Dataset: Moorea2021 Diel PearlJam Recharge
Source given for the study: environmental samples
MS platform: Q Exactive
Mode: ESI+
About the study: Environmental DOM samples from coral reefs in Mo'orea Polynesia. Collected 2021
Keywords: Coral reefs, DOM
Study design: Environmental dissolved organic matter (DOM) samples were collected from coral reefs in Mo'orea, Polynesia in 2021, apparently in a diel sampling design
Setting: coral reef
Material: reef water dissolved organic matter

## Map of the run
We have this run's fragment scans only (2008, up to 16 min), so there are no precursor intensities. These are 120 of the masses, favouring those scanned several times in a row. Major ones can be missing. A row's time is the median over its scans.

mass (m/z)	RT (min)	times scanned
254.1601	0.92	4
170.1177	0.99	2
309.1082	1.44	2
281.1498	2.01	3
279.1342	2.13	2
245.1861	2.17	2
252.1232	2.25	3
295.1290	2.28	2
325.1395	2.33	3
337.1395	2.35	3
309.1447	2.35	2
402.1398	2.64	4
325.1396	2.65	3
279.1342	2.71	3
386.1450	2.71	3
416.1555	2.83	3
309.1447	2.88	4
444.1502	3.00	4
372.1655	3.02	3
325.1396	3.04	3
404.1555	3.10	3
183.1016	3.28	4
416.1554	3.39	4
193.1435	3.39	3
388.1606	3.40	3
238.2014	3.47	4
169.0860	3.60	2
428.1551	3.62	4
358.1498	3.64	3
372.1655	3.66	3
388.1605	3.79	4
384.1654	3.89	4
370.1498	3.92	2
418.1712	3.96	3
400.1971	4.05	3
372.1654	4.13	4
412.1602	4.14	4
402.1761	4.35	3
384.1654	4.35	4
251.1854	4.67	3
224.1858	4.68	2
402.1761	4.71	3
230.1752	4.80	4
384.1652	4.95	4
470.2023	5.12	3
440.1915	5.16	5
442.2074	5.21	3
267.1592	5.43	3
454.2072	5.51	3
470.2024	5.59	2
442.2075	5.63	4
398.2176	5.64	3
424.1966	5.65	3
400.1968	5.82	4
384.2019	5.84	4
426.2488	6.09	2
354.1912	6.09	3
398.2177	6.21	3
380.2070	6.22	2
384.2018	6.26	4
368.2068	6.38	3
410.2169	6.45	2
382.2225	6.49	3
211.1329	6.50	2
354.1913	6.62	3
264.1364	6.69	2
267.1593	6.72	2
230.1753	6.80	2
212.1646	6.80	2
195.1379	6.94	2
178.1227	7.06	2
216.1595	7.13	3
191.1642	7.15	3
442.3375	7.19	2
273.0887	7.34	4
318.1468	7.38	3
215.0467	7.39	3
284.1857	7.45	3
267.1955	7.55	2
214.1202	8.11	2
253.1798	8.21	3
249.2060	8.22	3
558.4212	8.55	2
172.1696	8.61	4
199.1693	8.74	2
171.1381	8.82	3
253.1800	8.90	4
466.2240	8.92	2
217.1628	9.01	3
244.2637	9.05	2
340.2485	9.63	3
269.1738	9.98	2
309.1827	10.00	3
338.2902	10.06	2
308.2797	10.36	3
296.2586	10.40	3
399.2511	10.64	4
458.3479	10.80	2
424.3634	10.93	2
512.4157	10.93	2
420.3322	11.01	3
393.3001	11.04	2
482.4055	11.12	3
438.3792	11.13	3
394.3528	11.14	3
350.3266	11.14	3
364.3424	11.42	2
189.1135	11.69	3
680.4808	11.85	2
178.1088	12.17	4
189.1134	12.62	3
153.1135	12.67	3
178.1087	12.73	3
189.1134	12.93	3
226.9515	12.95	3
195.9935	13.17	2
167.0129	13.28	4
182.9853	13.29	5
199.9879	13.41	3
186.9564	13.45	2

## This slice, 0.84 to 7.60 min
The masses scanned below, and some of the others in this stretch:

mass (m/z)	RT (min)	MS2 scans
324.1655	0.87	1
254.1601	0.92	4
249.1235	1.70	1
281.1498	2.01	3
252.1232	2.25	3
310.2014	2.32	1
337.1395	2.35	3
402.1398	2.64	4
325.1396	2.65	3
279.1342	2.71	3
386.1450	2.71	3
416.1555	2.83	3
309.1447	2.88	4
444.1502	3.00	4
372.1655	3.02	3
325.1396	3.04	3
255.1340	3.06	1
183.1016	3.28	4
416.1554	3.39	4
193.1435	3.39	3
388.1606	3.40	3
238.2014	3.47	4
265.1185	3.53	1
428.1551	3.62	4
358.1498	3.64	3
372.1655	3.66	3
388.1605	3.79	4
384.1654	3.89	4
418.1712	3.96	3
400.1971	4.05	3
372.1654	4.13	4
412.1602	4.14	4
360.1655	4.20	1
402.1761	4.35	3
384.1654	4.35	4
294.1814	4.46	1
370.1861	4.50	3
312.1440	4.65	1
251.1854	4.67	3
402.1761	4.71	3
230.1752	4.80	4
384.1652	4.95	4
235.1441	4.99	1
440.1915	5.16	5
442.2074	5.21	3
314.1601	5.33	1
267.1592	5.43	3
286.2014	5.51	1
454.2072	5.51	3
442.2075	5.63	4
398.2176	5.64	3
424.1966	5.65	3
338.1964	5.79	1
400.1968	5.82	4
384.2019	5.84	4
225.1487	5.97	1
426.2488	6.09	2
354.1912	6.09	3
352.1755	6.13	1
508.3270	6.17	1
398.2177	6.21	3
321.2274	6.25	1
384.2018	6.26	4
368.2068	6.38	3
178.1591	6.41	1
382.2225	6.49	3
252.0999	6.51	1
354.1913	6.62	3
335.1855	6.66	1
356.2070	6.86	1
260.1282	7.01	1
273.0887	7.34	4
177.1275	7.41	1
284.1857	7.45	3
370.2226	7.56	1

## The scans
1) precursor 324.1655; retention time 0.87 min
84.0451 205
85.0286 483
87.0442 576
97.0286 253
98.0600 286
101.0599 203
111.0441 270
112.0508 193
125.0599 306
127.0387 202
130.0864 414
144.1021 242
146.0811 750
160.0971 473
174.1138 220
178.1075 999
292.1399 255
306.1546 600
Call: Composition C13H26NO8+; not identified further.
Assigned peaks:
306.1546 = C13H24NO7+
292.1399 = C12H22NO7+
178.1075 = C7H16NO4+
160.0971 = C7H14NO3+
146.0811 = C6H12NO3+
144.1021 = C7H14NO2+
130.0864 = C6H12NO2+
127.0387 = C6H7O3+
125.0599 = C7H9O2+
111.0441 = C6H7O2+
101.0599 = C5H9O2+
98.0600 = C5H8NO+
97.0286 = C5H5O2+
87.0442 = C4H7O2+
85.0286 = C4H5O2+
84.0451 = C4H6NO+

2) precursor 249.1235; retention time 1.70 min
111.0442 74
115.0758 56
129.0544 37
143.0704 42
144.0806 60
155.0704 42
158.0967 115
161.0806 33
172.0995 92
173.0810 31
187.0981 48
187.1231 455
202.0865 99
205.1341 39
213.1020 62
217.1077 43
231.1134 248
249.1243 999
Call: Likely formula C13H16N2O3 ([M+H]+, ion C13H17N2O3+).
Assigned peaks:
249.1243 = precursor
231.1134 = C13H15N2O2+
213.1020 = C13H13N2O+
205.1341 = C12H17N2O+
202.0865 = C12H12NO2+
187.1231 = C12H15N2+
172.0995 = C11H12N2+•
158.0967 = C11H12N+
155.0704 = C8H11O3+
144.0806 = C10H10N+
143.0704 = C7H11O3+
129.0544 = C6H9O3+
115.0758 = C6H11O2+
111.0442 = C6H7O2+

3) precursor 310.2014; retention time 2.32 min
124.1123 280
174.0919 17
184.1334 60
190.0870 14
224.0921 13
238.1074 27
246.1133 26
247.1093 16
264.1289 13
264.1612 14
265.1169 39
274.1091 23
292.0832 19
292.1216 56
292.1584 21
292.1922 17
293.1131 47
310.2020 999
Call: Composition C17H28NO4+; not identified further.
Assigned peaks:
310.2020 = precursor
238.1074 = C12H16NO4+
224.0921 = C11H14NO4+
184.1334 = C10H18NO2+
124.1123 = C8H14N+

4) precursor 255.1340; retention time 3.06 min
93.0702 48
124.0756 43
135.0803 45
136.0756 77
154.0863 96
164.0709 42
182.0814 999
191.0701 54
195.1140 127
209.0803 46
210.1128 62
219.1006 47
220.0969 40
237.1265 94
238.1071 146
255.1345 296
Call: Composition C12H19N2O4+; not identified further.
Assigned peaks:
255.1345 = precursor
238.1071 = C12H16NO4+
220.0969 = C12H14NO3+
210.1128 = C11H16NO3+
209.0803 = C11H13O4+
191.0701 = C11H11O3+
182.0814 = C9H12NO3+
164.0709 = C9H10NO2+
154.0863 = C8H12NO2+
136.0756 = C8H10NO+
135.0803 = C9H11O+
124.0756 = C7H10NO+
93.0702 = C7H9+

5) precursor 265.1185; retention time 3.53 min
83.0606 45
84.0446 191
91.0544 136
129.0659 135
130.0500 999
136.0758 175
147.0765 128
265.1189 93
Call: [M+H]+, C13H16N2O4, N=C(O)CCC(N=C(O)Cc1ccccc1)C(=O)O, Phenylacetylglutamine [level 2]. Compound class: Organic acids and derivatives / Carboxylic acids and derivatives.
Assigned peaks:
265.1189 = precursor
147.0765 = C5H11N2O3+
136.0758 = C8H10NO+ from *N=C(O)Cc1ccccc1
130.0500 = C5H8NO3+ from *C(CCC(=N)O)C(=O)O
129.0659 = C5H9N2O2+
91.0544 = C7H7+ benzyl/tropylium
84.0446 = C4H6NO+
83.0606 = C4H7N2+

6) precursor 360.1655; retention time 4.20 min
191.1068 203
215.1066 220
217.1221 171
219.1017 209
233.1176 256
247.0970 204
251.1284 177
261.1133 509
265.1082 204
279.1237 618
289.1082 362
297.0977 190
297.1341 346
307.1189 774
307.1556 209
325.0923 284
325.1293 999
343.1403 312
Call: Likely formula C16H22O8 ([M+NH4]+, ion C16H26NO8+).
Assigned peaks:
325.1293 = C16H21O7+
307.1189 = C16H19O6+
297.1341 = C15H21O6+
297.0977 = C14H17O7+
289.1082 = C16H17O5+
279.1237 = C15H19O5+
265.1082 = C14H17O5+
261.1133 = C15H17O4+
251.1284 = C14H19O4+
247.0970 = C14H15O4+
233.1176 = C14H17O3+
219.1017 = C13H15O3+
217.1221 = C14H17O2+
215.1066 = C14H15O2+
191.1068 = C12H15O2+

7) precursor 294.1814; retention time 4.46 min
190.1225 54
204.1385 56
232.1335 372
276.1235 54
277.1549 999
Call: Composition C15H24N3O3+; not identified further.
Assigned peaks:
277.1549 = C15H21N2O3+
232.1335 = C14H18NO2+
204.1385 = C13H18NO+
190.1225 = C12H16NO+

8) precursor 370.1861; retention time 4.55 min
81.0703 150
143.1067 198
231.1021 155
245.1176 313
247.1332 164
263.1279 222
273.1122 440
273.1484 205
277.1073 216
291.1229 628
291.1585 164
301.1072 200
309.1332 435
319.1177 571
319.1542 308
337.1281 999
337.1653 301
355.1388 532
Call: Likely formula C18H24O7 ([M+NH4]+, ion C18H28NO7+).
Assigned peaks:
309.1332 = C16H21O6+
291.1585 = C17H23O4+
291.1229 = C16H19O5+
277.1073 = C15H17O5+
273.1484 = C17H21O3+
273.1122 = C16H17O4+
263.1279 = C15H19O4+
247.1332 = C15H19O3+
245.1176 = C15H17O3+
143.1067 = C8H15O2+
81.0703 = C6H9+

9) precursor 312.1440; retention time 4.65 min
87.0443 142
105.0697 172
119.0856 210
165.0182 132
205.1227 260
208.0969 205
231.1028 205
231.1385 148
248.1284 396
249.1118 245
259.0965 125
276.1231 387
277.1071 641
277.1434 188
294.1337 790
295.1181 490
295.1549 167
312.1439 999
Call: Composition C15H22NO6+; not identified further.
Assigned peaks:
312.1439 = precursor
295.1181 = C15H19O6+
294.1337 = C15H20NO5+
277.1071 = C15H17O5+
276.1231 = C15H18NO4+
259.0965 = C15H15O4+
249.1118 = C14H17O4+
248.1284 = C14H18NO3+
208.0969 = C11H14NO3+
205.1227 = C13H17O2+
165.0182 = C8H5O4+
119.0856 = C9H11+
105.0697 = C8H9+
87.0443 = C4H7O2+

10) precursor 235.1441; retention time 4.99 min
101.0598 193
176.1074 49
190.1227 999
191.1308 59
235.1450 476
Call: Likely formula C13H18N2O2 ([M+H]+, ion C13H19N2O2+).
Assigned peaks:
235.1450 = precursor
190.1227 = C12H16NO+
176.1074 = C11H14NO+
101.0598 = C5H9O2+

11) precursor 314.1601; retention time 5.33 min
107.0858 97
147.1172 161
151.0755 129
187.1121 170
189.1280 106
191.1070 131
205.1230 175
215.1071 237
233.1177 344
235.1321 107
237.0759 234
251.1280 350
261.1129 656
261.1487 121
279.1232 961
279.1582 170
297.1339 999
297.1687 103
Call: Level 3: related to the [M+NH4]+ ion of Ambrosic acid, C=C(C(=O)O)C1CC2(C)C(=O)CCC23OC1CC3C, with +O2 (+31.9898 Da). That gives C15H20O6 ([M+NH4]+). The formula is firmer than the structure.
Assigned peaks:
297.1339 = C15H21O6+
279.1232 = C15H19O5+
261.1129 = C15H17O4+
251.1280 = C14H19O4+
233.1177 = C14H17O3+
215.1071 = C14H15O2+
205.1230 = C13H17O2+
191.1070 = C12H15O2+
187.1121 = C13H15O+
151.0755 = C9H11O2+
147.1172 = C11H15+
107.0858 = C8H11+

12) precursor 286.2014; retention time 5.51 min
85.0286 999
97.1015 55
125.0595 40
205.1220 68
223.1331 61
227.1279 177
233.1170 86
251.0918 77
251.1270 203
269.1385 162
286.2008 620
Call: Lipid: CAR 8:1 (C15H27NO4, [M+H]+). The chain is known only by its carbons and double bonds.
Assigned peaks:
286.2008 = precursor
227.1279 = C12H19O4+
223.1331 = C13H19O3+
205.1220 = C13H17O2+
125.0595 = C7H9O2+
97.1015 = C7H13+
85.0286 = C4H5O2+

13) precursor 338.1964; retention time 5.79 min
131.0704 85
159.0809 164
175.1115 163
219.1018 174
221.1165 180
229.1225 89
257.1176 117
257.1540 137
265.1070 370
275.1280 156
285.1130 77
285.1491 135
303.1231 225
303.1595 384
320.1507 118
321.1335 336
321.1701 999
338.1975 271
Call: Composition C18H28NO5+; not identified further.
Assigned peaks:
338.1975 = precursor
321.1701 = C18H25O5+
303.1595 = C18H23O4+
285.1491 = C18H21O3+
275.1280 = C16H19O4+
265.1070 = C14H17O5+
257.1540 = C17H21O2+
257.1176 = C16H17O3+
229.1225 = C15H17O2+
221.1165 = C13H17O3+
219.1018 = C13H15O3+
175.1115 = C12H15O+
159.0809 = C11H11O+
131.0704 = C6H11O3+

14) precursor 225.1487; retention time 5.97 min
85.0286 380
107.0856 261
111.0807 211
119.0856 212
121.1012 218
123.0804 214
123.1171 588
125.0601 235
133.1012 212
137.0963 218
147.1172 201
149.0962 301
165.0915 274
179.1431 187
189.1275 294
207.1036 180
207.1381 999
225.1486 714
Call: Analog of Walleminone (C=C1CC(O)C(O)C(C)C(=O)CC2C1CC2(C)C); mass difference -28.0313, -C2H4. Ion C13H21O3+, neutral C13H20O3. Treat the relationship as a lead only.
Assigned peaks:
225.1486 = precursor
207.1381 = C13H19O2+
189.1275 = C13H17O+
179.1431 = C12H19O+
165.0915 = C10H13O2+
149.0962 = C10H13O+
147.1172 = C11H15+
137.0963 = C9H13O+
133.1012 = C10H13+
125.0601 = C7H9O2+
123.1171 = C9H15+
123.0804 = C8H11O+
121.1012 = C9H13+
119.0856 = C9H11+
111.0807 = C7H11O+
107.0856 = C8H11+
85.0286 = C4H5O2+

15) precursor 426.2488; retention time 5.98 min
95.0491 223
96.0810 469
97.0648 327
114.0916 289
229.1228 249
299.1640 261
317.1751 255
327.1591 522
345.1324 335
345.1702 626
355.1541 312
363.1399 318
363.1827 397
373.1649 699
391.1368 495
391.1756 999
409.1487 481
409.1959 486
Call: By mass alone: 114.0916 C6H12NO+, 97.0648 C6H9O+, 96.0810 C6H10N+, 95.0491 C6H7O+.

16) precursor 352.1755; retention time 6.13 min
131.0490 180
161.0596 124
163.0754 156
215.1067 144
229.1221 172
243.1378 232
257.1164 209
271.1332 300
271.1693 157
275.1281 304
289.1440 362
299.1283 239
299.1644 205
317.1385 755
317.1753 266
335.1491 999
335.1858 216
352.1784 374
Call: Composition C18H26NO6+; not identified further.
Assigned peaks:
352.1784 = precursor
335.1491 = C18H23O6+
317.1385 = C18H21O5+
299.1283 = C18H19O4+
289.1440 = C17H21O4+
275.1281 = C16H19O4+
271.1332 = C17H19O3+
243.1378 = C16H19O2+
229.1221 = C15H17O2+
215.1067 = C14H15O2+
163.0754 = C10H11O2+
161.0596 = C10H9O2+
131.0490 = C9H7O+

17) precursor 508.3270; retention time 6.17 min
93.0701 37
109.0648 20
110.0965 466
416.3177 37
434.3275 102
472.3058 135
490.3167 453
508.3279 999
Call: Composition C28H46NO7+; not identified further.
Assigned peaks:
508.3279 = precursor
490.3167 = C28H44NO6+
472.3058 = C28H42NO5+
434.3275 = C26H44NO4+
110.0965 = C7H12N+
109.0648 = C7H9O+
93.0701 = C7H9+

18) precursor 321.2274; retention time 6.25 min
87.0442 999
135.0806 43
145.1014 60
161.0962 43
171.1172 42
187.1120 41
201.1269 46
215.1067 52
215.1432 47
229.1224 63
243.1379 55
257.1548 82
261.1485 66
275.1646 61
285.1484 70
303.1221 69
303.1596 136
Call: Tentative composition C16H33O6+.
Chance of each structure for C16H32O6 [M+H]+:
2-[2-[2-(2-hexoxyethoxy)ethoxy]ethoxy]ethyl acetate, CCCCCCOCCOCCOCCOCCOC(C)=O 0.12
none of these 0.88
Assigned peaks:
171.1172 = C13H15+
161.0962 = C11H13O+
145.1014 = C11H13+
135.0806 = C9H11O+
87.0442 = C4H7O2+

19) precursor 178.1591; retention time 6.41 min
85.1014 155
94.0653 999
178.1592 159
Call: Likely formula C12H19N ([M+H]+, ion C12H20N+). Class: Organonitrogen compounds.
Assigned peaks:
178.1592 = precursor
94.0653 = C6H8N+
85.1014 = C6H13+

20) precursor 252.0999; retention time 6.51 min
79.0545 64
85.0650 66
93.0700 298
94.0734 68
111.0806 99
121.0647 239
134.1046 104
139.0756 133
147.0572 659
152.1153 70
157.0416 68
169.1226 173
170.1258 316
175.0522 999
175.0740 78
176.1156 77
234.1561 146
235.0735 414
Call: Likely formula C10H15ClO4 ([M+NH4]+, ion C10H19ClNO4+).
Assigned peaks:
235.0735 = C10H16ClO4+
175.0522 = C8H12ClO2+
169.1226 = C10H17O2+
157.0416 = C8H10ClO+
147.0572 = C7H12ClO+
139.0756 = C8H11O2+
121.0647 = C8H9O+
111.0806 = C7H11O+
93.0700 = C7H9+
85.0650 = C5H9O+
79.0545 = C6H7+

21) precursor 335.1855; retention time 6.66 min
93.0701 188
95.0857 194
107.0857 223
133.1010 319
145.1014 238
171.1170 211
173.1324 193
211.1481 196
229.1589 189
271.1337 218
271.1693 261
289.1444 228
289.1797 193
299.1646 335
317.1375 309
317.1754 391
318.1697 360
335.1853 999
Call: Composition C19H27O5+; not identified further.
Assigned peaks:
335.1853 = precursor
317.1754 = C19H25O4+
299.1646 = C19H23O3+
289.1797 = C18H25O3+
289.1444 = C17H21O4+
271.1693 = C18H23O2+
271.1337 = C17H19O3+
229.1589 = C16H21O+
211.1481 = C16H19+
173.1324 = C13H17+
171.1170 = C13H15+
145.1014 = C11H13+
133.1010 = C10H13+
107.0857 = C8H11+
95.0857 = C7H11+
93.0701 = C7H9+

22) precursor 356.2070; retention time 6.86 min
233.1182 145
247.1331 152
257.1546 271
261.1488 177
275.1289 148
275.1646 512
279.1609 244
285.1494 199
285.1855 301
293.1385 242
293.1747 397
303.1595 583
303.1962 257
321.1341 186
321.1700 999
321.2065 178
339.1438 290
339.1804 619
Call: Likely formula C18H26O6 ([M+NH4]+, ion C18H30NO6+).
Assigned peaks:
339.1804 = C18H27O6+
321.1700 = C18H25O5+
303.1595 = C18H23O4+
293.1747 = C17H25O4+
293.1385 = C16H21O5+
285.1494 = C18H21O3+
275.1646 = C17H23O3+
275.1289 = C16H19O4+
261.1488 = C16H21O3+
257.1546 = C17H21O2+
247.1331 = C15H19O3+

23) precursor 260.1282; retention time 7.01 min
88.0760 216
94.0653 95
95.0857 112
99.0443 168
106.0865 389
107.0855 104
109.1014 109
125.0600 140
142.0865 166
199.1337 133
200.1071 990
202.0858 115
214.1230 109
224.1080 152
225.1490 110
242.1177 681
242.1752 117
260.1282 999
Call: Likely formula C15H17NO3 ([M+H]+, ion C15H18NO3+).
Assigned peaks:
260.1282 = precursor
242.1177 = C15H16NO2+
224.1080 = C15H14NO+
214.1230 = C14H16NO+
202.0858 = C12H12NO2+
200.1071 = C13H14NO+
142.0865 = C7H12NO2+
125.0600 = C7H9O2+
109.1014 = C8H13+
107.0855 = C8H11+
106.0865 = C4H12NO2+
99.0443 = C5H7O2+
95.0857 = C7H11+
94.0653 = C6H8N+
88.0760 = C4H10NO+

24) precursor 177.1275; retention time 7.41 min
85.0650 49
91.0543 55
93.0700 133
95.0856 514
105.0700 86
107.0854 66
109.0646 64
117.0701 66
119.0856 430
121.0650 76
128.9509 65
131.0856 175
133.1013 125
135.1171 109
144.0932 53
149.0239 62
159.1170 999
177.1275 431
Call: Composition C12H17O+; not identified further.
Assigned peaks:
177.1275 = precursor
159.1170 = C12H15+
135.1171 = C10H15+
133.1013 = C10H13+
131.0856 = C10H11+
121.0650 = C8H9O+
119.0856 = C9H11+
117.0701 = C9H9+
109.0646 = C7H9O+
107.0854 = C8H11+
105.0700 = C8H9+
95.0856 = C7H11+
93.0700 = C7H9+
91.0543 = C7H7+
85.0650 = C5H9O+

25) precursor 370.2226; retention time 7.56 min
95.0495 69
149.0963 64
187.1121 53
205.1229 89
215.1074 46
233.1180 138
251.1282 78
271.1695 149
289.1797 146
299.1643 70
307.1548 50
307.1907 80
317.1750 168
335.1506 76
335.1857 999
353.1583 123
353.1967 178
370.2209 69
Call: Likely formula C19H28O6 ([M+NH4]+, ion C19H32NO6+).
Assigned peaks:
370.2209 = precursor
353.1967 = C19H29O6+
335.1857 = C19H27O5+
317.1750 = C19H25O4+
307.1907 = C18H27O4+
307.1548 = C17H23O5+
299.1643 = C19H23O3+
289.1797 = C18H25O3+
271.1695 = C18H23O2+
251.1282 = C14H19O4+
205.1229 = C13H17O2+
187.1121 = C13H15O+
149.0963 = C10H13O+
95.0495 = C6H7O+

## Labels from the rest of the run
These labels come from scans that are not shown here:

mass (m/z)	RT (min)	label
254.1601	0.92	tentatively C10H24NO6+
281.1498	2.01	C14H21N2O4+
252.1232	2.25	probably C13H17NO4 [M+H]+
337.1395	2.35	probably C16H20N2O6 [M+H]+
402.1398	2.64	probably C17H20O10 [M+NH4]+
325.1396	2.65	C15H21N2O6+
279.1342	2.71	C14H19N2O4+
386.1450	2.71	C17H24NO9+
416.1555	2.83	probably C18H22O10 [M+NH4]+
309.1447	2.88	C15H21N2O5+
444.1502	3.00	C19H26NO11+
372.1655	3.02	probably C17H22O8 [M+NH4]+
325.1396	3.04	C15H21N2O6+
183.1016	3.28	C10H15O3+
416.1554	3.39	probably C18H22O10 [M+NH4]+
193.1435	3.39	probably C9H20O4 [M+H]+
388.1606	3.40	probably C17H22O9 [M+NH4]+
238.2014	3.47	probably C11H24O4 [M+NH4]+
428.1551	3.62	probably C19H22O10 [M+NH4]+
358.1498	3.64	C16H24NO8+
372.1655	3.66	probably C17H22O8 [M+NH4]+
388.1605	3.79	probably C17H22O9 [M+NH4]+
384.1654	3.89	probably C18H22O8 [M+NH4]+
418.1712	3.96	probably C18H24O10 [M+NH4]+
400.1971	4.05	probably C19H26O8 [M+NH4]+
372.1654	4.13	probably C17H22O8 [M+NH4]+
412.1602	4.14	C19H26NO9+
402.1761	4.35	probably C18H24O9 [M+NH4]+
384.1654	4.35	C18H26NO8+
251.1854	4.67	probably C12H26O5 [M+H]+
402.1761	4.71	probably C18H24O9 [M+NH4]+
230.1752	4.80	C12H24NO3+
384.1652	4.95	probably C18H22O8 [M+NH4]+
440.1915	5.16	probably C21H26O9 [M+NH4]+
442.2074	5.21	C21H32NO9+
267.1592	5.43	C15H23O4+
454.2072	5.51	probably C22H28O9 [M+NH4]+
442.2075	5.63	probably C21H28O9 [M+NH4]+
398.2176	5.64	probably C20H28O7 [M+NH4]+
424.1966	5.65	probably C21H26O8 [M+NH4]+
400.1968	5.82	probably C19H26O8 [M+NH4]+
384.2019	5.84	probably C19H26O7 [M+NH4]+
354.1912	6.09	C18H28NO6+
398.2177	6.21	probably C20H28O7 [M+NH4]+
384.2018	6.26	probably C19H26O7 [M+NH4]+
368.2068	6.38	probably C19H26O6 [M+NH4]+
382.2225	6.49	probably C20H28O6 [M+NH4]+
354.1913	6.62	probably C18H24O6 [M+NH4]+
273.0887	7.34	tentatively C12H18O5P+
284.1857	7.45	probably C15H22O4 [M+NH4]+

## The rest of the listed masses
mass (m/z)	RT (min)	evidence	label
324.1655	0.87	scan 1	C13H26NO8+
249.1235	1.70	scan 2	probably C13H16N2O3 [M+H]+
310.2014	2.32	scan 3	C17H28NO4+
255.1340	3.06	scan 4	C12H19N2O4+
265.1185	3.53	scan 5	putatively Phenylacetylglutamine, C13H16N2O4 [M+H]+
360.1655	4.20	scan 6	probably C16H22O8 [M+NH4]+
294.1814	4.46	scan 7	C15H24N3O3+
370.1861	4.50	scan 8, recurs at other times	probably C18H24O7 [M+NH4]+ (perhaps background, or a peak's tail)
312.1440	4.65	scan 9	C15H22NO6+
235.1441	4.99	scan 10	probably C13H18N2O2 [M+H]+
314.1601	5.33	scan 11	probably C15H20O6 [M+NH4]+
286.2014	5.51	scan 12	CAR 8:1, C15H27NO4 [M+H]+
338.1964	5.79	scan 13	C18H28NO5+
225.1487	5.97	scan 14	C13H21O3+
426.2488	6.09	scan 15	unknown
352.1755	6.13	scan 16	C18H26NO6+
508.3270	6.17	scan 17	C28H46NO7+
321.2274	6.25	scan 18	tentatively C16H33O6+
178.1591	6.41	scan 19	probably C12H19N [M+H]+
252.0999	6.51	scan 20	probably C10H15ClO4 [M+NH4]+
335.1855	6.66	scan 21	C19H27O5+
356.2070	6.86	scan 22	probably C18H26O6 [M+NH4]+
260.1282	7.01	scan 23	probably C15H17NO3 [M+H]+
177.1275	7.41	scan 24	C12H17O+
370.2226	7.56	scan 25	probably C19H28O6 [M+NH4]+